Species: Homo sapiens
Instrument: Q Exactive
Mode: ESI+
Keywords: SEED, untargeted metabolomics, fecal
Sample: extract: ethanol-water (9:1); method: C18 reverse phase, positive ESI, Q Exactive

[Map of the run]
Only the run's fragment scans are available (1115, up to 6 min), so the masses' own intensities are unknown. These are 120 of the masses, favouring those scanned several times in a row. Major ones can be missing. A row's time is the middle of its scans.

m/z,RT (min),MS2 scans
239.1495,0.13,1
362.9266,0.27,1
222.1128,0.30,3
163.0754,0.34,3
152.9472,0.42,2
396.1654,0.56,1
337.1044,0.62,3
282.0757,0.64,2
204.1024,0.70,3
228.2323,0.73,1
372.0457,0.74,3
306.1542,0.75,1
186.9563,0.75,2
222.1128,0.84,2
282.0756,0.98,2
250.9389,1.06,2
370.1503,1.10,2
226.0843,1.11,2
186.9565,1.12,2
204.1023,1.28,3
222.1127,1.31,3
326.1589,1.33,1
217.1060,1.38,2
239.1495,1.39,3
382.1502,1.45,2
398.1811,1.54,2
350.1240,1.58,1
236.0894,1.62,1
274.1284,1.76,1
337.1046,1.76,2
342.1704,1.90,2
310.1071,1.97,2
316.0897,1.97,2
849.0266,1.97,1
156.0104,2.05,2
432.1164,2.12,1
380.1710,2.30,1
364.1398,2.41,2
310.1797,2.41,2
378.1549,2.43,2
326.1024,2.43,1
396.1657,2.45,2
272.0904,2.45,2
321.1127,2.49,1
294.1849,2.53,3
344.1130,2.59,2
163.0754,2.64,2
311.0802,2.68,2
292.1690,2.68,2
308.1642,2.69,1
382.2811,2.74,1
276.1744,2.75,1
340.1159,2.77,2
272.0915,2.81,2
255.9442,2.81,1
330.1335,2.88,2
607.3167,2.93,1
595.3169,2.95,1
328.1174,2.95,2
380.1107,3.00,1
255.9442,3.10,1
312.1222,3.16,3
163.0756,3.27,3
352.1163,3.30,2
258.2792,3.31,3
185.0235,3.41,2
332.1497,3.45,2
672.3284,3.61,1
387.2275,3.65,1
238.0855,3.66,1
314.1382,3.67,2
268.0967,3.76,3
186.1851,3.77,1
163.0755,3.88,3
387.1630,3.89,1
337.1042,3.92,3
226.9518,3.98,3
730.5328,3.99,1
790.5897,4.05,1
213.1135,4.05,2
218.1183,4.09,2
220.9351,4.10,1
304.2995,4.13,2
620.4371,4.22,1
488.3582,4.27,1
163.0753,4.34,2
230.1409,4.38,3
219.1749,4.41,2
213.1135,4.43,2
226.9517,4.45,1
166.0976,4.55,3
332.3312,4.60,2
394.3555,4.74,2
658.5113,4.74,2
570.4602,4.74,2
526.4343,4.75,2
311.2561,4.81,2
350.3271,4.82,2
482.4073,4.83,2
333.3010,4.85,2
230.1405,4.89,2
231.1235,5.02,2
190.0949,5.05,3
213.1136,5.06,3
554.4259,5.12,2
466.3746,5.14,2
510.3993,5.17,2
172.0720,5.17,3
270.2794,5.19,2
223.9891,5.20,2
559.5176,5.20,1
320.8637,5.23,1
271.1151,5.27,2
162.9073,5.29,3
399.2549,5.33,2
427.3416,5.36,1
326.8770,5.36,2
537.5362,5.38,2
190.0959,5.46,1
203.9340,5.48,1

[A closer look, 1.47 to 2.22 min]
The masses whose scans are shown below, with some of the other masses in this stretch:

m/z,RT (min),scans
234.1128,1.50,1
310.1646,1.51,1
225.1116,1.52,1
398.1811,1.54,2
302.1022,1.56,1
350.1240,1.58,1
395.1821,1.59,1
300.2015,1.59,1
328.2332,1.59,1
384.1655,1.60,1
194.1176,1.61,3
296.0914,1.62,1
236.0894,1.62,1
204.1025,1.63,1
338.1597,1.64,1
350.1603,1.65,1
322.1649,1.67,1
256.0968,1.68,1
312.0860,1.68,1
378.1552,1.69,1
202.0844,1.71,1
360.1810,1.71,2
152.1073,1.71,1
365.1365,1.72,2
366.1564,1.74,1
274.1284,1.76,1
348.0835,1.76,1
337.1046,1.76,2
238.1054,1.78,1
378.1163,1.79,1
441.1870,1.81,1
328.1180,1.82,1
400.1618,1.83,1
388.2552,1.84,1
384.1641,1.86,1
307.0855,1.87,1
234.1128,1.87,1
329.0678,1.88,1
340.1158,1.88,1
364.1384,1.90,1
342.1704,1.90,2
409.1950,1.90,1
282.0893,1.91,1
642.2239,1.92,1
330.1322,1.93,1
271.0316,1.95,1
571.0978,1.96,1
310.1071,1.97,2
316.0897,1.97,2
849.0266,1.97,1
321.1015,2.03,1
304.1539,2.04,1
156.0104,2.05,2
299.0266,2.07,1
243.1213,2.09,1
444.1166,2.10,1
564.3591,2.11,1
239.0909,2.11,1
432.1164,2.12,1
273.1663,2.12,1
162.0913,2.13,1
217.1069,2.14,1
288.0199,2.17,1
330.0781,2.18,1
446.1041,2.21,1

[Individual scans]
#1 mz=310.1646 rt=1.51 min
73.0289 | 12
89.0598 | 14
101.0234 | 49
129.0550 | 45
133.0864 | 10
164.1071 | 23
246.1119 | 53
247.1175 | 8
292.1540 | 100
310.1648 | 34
Composition C16H24NO5+; not identified further. Confidence 0.99.
Peaks: 73.0289 = C3H5O2+ | 89.0598 = C4H9O2+ | 101.0234 = C4H5O3+ | 129.0550 = C6H9O3+ | 133.0864 = C6H13O3+ | 164.1071 = C10H14NO+ | 246.1119 = C14H16NO3+ | 292.1540 = C16H22NO4+ (H2O lost) | 310.1648 = precursor

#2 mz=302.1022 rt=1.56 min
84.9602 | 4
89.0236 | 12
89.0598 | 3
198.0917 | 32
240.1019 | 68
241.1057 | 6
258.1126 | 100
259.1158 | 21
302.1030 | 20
Mass differences fit CO2 to 258.1126. Ranked ion formulas (unconfirmed): C16H16NO5+, score 0.84. Top candidate: [M+H]+ of C16H15NO5. If C16H16NO5+: fragments: 258.1126 C15H16NO3+, 240.1019 C15H14NO2+, 198.0917 C13H12NO+, 89.0236 C3H5O3+.

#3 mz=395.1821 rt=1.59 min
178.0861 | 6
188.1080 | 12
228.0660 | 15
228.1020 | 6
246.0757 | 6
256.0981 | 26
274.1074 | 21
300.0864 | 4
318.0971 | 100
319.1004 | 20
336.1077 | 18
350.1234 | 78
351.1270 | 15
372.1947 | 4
Mass differences fit C2H7N to 350.1234, C3H9N to 336.1077.

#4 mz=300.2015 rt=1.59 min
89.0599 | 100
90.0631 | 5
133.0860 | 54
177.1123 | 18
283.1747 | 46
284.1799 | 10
Likely Hexaethylene glycol, OCCOCCOCCOCCOCCOCCO (C12H26O7, [M+NH4]+). Confidence 0.79.
Candidates for C12H26O7 [M+NH4]+, with the chance of each: Hexaethylene glycol, OCCOCCOCCOCCOCCOCCO 79% | not listed 21%
Peaks: 89.0599 = C4H9O2+ (*CCOCCO) | 133.0860 = C6H13O3+ (*CCOCCOCCO) | 283.1747 = C12H27O7+ (NH3 lost)

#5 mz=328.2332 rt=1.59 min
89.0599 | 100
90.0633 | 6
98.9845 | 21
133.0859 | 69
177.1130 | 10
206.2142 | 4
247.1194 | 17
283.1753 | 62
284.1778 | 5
[M+NH4]+ of C14H30O7; best candidate, uncertain: CCOCCOCCOCCOCCOCCOCCO. Confidence 0.61.
Candidates for C14H30O7 [M+NH4]+, with the chance of each: CCOCCOCCOCCOCCOCCOCCO 61% | not listed 39%
Peaks: 89.0599 = C4H9O2+ | 133.0859 = C6H13O3+ | 177.1130 = C8H17O4+ | 283.1753 = C12H27O7+ (C2H7N lost)

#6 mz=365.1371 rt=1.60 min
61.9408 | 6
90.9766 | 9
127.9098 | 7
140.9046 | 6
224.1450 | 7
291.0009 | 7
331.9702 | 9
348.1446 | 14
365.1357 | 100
Composition C20H22NaO5+; not identified further. This ion alone may not settle the call.

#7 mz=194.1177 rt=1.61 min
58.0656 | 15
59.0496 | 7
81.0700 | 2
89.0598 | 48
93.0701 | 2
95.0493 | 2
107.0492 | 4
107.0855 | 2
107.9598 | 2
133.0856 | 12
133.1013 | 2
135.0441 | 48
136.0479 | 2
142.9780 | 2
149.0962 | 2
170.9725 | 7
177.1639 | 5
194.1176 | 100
Ion formula probably C11H16NO2+. Confidence 0.66.
Candidates for C11H16NO2 [M]+, with the chance of each: (3-carboxyphenyl)methyl-trimethylazanium, C[N+](C)(C)Cc1cccc(C(=O)O)c1 47% | (4-carboxyphenyl)methyl-trimethylazanium, C[N+](C)(C)Cc1ccc(C(=O)O)cc1 5% | not listed 48%
Peaks: 58.0656 = C3H8N+ | 59.0496 = C3H7O+ | 93.0701 = C7H9+ | 107.0492 = C7H7O+ (C4H9NO lost) | 107.0855 = C8H11+ (C3H5NO2 lost) | 133.1013 = C10H13+ (CH3NO2 lost) | 135.0441 = C8H7O2+ (C3H9N lost) | 149.0962 = C10H13O+ (CH3NO lost) | 194.1176 = precursor

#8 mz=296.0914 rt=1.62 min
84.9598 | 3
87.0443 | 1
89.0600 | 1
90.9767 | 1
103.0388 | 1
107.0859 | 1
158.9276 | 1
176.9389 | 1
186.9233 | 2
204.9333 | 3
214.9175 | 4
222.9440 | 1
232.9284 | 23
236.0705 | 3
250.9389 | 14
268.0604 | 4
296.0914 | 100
Likely inorganic or metal-containing ion. Confidence 0.80.

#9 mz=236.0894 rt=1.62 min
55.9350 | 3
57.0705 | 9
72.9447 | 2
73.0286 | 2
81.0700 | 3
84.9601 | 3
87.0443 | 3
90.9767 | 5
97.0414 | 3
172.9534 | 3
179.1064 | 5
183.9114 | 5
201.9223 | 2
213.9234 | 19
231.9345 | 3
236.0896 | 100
Composition C10H15NNaO4+; not identified further. This ion alone may not settle the call.

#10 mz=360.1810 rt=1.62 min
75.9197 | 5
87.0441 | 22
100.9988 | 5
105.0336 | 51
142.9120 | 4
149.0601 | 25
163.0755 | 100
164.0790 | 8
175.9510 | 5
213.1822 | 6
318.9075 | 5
[M+NH4]+ of C20H22O5; best candidate, uncertain: Di(propylene glycol) dibenzoate, CC(COCC(C)OC(=O)c1ccccc1)OC(=O)c1ccccc1. Confidence 0.60. Class: Benzene and substituted derivatives.
Candidates for C20H22O5 [M+NH4]+, with the chance of each: Di(propylene glycol) dibenzoate, CC(COCC(C)OC(=O)c1ccccc1)OC(=O)c1ccccc1 60% | 2-(2-benzoyloxypropoxy)propyl benzoate, CC(COC(=O)c1ccccc1)OCC(C)OC(=O)c1ccccc1 14% | 2-(1-benzoyloxypropan-2-yloxy)propyl benzoate, CC(COC(=O)c1ccccc1)OC(C)COC(=O)c1ccccc1 6% | 3-(3-benzoyloxypropoxy)propyl benzoate, O=C(OCCCOCCCOC(=O)c1ccccc1)c1ccccc1 4% | not listed 16%
Peaks: 87.0441 = C4H7O2+ | 105.0336 = C7H5O+ | 149.0601 = C9H9O2+ | 163.0755 = C10H11O2+

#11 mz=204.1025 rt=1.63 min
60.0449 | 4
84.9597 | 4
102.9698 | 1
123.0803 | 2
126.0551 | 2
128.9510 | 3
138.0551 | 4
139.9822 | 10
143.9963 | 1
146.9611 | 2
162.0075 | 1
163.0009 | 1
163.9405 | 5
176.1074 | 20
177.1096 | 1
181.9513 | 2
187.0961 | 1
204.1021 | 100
Ion formula probably C12H14NO2+. The call may need more than this one scan. Confidence 0.82.
Peaks: 60.0449 = C2H6NO+ | 123.0803 = C8H11O+ (C4H3NO lost) | 126.0551 = C6H8NO2+ (C6H6 lost) | 138.0551 = C7H8NO2+ (C5H6 lost) | 176.1074 = C11H14NO+ (CO lost) | 204.1021 = precursor

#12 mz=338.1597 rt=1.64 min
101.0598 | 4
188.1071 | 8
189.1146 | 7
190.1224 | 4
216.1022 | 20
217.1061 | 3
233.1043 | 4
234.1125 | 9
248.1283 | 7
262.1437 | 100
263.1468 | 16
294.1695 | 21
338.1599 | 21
Ion formula probably C17H24NO6+. Confidence 0.85.
Peaks: 188.1071 = C12H14NO+ | 190.1224 = C12H16NO+ | 216.1022 = C13H14NO2+ | 234.1125 = C13H16NO3+ | 248.1283 = C14H18NO3+ (C3H6O3 lost) | 262.1437 = C15H20NO3+ (C2H4O3 lost) | 294.1695 = C16H24NO4+ (CO2 lost) | 338.1599 = precursor

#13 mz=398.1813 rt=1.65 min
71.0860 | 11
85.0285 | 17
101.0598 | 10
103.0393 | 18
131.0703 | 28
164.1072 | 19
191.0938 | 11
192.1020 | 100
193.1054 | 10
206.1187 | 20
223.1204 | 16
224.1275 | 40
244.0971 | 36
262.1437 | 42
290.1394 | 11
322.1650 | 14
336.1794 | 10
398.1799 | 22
Low-mass fragments fit 103.0393 C4H7O3+, 85.0285 C4H5O2+, 71.0860 C5H11+.

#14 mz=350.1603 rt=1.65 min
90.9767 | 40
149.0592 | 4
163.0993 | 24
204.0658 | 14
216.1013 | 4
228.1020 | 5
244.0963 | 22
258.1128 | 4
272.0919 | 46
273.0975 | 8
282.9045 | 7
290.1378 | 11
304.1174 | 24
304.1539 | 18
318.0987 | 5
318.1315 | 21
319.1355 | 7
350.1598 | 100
Likely formula C18H23NO6 ([M+H]+, ion C18H24NO6+). Confidence 0.83.
Candidates for C18H23NO6 [M+H]+, with the chance of each: CCOC(=O)C1(C#N)C(c2ccccc2)C(OC)(OC)C1(OC)OC 29% | not listed 71%
Peaks: 149.0592 = C9H9O2+ | 163.0993 = C10H13NO+• | 204.0658 = C11H10NO3+ | 216.1013 = C13H14NO2+ | 228.1020 = C14H14NO2+ | 244.0963 = C14H14NO3+ | 258.1128 = C15H16NO3+ (C3H8O3 lost) | 272.0919 = C15H14NO4+ | 290.1378 = C16H20NO4+ (C2H4O2 lost) | 304.1174 = C16H18NO5+ (C2H6O lost) | 304.1539 = C17H22NO4+ (CH2O2 lost) | 350.1598 = precursor

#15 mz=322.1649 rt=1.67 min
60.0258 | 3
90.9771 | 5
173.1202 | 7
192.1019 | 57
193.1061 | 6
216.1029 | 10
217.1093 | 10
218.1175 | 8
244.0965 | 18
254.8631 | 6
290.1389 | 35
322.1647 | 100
Ion formula probably C17H24NO5+. Confidence 0.68.
Peaks: 173.1202 = C12H15N+• | 192.1019 = C11H14NO2+ | 216.1029 = C13H14NO2+ | 217.1093 = C13H15NO2+• | 218.1175 = C13H16NO2+ | 244.0965 = C14H14NO3+ | 290.1389 = C16H20NO4+ (CH4O lost) | 322.1647 = precursor

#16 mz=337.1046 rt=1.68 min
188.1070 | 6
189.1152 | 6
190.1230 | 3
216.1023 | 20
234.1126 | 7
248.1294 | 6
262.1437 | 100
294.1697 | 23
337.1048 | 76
Composition C18H18NaO5+; not identified further. This ion alone may not settle the call. Much of the strong signal is not assigned to this ion.

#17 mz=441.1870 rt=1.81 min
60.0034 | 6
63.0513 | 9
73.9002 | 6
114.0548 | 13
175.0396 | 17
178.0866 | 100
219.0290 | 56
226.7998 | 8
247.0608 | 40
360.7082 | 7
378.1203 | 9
Low-mass fragments fit 114.0548 C5H8NO2+. Ranked ion formulas (unconfirmed): C20H29N2O9+, score 0.17.

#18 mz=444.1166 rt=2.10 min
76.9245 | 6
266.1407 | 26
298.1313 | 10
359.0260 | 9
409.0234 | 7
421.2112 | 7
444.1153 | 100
Ranked ion formulas (unconfirmed): C15H26NO12S+, score 0.18.

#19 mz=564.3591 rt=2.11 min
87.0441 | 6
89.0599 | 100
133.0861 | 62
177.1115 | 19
[M+NH4]+ of C24H50O13; best candidate, uncertain: dodecaethylene glycol, OCCOCCOCCOCCOCCOCCOCCOCCOCCOCCOCCOCCO. Confidence 0.69.
Candidates for C24H50O13 [M+NH4]+, with the chance of each: dodecaethylene glycol, OCCOCCOCCOCCOCCOCCOCCOCCOCCOCCOCCOCCO 69% | not listed 31%
Peaks: 87.0441 = C4H7O2+ | 89.0599 = C4H9O2+ | 133.0861 = C6H13O3+ | 177.1115 = C8H17O4+

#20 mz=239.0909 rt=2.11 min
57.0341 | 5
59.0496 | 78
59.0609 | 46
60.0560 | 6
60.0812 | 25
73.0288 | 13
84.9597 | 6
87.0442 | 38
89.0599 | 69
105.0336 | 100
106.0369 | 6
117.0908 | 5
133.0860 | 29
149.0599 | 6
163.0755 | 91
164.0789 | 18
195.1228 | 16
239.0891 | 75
Ion formula probably C10H16NaO5+. This ion alone may not settle the call. Confidence 0.57.
Peaks: 57.0341 = C3H5O+ | 59.0496 = C3H7O+ | 73.0288 = C3H5O2+ | 87.0442 = C4H7O2+ | 89.0599 = C4H9O2+ | 105.0336 = C7H5O+ | 117.0908 = C6H13O2+ | 133.0860 = C6H13O3+ | 149.0599 = C9H9O2+ | 163.0755 = C10H11O2+ | 239.0891 = precursor

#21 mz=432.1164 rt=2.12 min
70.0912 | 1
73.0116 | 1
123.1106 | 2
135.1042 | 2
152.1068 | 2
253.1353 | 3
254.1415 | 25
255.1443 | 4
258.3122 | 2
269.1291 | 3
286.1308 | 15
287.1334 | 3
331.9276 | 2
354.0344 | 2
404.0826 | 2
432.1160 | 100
Not annotated.

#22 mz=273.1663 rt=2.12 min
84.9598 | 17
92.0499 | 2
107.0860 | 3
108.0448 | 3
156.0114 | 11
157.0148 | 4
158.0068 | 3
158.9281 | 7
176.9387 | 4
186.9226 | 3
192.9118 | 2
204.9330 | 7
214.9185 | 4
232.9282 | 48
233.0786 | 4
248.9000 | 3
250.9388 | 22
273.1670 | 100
Likely inorganic or metal-containing ion. Confidence 0.80.

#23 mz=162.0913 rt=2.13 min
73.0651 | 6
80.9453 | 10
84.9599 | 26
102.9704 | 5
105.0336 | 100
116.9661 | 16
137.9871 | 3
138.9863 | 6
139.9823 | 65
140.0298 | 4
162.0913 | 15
Composition C10H12NO+; not identified further. Much of the strong signal is not assigned to this ion.

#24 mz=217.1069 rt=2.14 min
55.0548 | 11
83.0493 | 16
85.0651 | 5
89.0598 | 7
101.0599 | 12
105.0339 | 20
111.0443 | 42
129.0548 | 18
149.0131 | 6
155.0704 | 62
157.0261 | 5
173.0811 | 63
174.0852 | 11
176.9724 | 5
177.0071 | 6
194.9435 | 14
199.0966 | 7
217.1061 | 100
Likely formula C10H16O5 ([M+H]+, ion C10H17O5+). Confidence 0.77.
Peaks: 55.0548 = C4H7+ | 83.0493 = C5H7O+ | 85.0651 = C5H9O+ | 89.0598 = C4H9O2+ | 101.0599 = C5H9O2+ | 105.0339 = C7H5O+ | 111.0443 = C6H7O2+ | 129.0548 = C6H9O3+ (C4H8O2 lost) | 155.0704 = C8H11O3+ (C2H6O2 lost) | 173.0811 = C8H13O4+ (C2H4O lost) | 199.0966 = C10H15O4+ (H2O lost) | 217.1061 = precursor

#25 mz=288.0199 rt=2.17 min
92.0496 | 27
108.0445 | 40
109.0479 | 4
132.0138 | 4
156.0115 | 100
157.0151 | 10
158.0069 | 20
[M+H]+ of C10H10ClN3O3S; best candidate, uncertain: Cc1onc(NS(=O)(=O)c2ccc(N)cc2)c1Cl. Confidence 0.67.
Candidates for C10H10ClN3O3S [M+H]+, with the chance of each: Cc1onc(NS(=O)(=O)c2ccc(N)cc2)c1Cl 67% | not listed 33%
Peaks: 92.0496 = C6H6N+ | 108.0445 = C6H6NO+ | 156.0115 = C6H6NO2S+

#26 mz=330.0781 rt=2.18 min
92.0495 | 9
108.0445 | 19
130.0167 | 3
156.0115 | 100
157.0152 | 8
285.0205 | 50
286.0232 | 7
Mass differences fit C2H7N to 285.0205. Low-mass fragments fit 92.0495 C6H6N+.

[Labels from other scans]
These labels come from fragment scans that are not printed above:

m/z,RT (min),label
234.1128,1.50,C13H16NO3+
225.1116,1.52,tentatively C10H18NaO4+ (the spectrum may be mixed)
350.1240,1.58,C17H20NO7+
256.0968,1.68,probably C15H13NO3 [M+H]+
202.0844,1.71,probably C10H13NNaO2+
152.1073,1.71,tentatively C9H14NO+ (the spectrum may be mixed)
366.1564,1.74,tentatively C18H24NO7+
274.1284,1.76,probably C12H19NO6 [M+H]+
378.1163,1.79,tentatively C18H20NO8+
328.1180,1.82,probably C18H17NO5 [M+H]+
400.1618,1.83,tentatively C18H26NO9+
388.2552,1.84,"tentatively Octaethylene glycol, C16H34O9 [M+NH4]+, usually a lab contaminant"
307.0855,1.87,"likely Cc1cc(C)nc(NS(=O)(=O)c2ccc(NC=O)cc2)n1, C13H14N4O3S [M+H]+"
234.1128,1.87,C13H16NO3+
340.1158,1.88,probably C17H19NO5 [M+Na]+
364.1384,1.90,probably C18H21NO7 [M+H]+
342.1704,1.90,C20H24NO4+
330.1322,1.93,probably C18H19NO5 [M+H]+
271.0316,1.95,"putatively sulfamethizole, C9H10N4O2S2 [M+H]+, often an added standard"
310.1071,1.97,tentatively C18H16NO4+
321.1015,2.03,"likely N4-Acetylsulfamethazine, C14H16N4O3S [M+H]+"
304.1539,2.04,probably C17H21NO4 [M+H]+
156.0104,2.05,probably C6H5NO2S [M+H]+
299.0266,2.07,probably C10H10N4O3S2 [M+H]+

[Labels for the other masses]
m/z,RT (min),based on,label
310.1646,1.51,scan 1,C16H24NO5+
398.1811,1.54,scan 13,unassigned
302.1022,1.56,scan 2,unassigned
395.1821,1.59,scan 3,unassigned
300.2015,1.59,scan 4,"likely Hexaethylene glycol, C12H26O7 [M+NH4]+, usually a lab contaminant"
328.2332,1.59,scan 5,"tentatively CCOCCOCCOCCOCCOCCOCCO, C14H30O7 [M+NH4]+, usually a lab contaminant"
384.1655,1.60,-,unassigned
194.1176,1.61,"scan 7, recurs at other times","tentatively C11H16NO2+ (perhaps background, or a peak's tail)"
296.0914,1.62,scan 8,probably an inorganic or metal-containing ion
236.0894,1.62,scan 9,probably C10H15NNaO4+
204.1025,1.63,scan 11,tentatively C12H14NO2+
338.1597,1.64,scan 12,tentatively C17H24NO6+
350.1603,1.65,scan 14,probably C18H23NO6 [M+H]+
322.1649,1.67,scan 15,tentatively C17H24NO5+
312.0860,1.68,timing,probably [M+K]+ of the molecule that gives 274.1284 (C12H19NO6)
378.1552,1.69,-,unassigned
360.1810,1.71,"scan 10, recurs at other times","tentatively Di(propylene glycol) dibenzoate, C20H22O5 [M+NH4]+, usually a lab contaminant (perhaps background, or a peak's tail)"
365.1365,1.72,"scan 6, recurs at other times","probably C20H22NaO5+ (perhaps background, or a peak's tail)"
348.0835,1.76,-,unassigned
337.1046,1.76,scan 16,probably C18H18NaO5+ (the spectrum may be mixed)
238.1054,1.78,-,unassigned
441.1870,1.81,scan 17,unassigned
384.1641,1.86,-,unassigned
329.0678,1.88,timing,probably [M+Na]+ of the molecule that gives 307.0855 (likely Cc1cc(C)nc(NS(=O)(=O)c2ccc(NC=O)cc2)n1)
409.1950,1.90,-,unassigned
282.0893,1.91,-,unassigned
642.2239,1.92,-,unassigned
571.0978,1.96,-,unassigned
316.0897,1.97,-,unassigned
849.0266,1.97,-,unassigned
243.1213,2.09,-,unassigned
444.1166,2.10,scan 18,unassigned
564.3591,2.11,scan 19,"tentatively dodecaethylene glycol, C24H50O13 [M+NH4]+, usually a lab contaminant"
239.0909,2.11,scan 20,tentatively C10H16NaO5+
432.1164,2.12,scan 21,unassigned
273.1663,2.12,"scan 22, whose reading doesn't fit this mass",unassigned
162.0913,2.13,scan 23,probably C10H12NO+ (the spectrum may be mixed)
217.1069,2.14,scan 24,probably C10H16O5 [M+H]+
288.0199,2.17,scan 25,"tentatively Cc1onc(NS(=O)(=O)c2ccc(N)cc2)c1Cl, C10H10ClN3O3S [M+H]+, often an added standard"
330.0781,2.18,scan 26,unassigned
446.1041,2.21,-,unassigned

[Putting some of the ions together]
- At 1.76 min, 2 masses probably come from one molecule, C12H19NO6: 274.1284 [M+H]+ and 312.0860 [M+K]+.
- At 1.87 min, 2 masses probably come from one molecule, likely Cc1cc(C)nc(NS(=O)(=O)c2ccc(NC=O)cc2)n1 (C13H14N4O3S): 307.0855 [M+H]+ and 329.0678 [M+Na]+.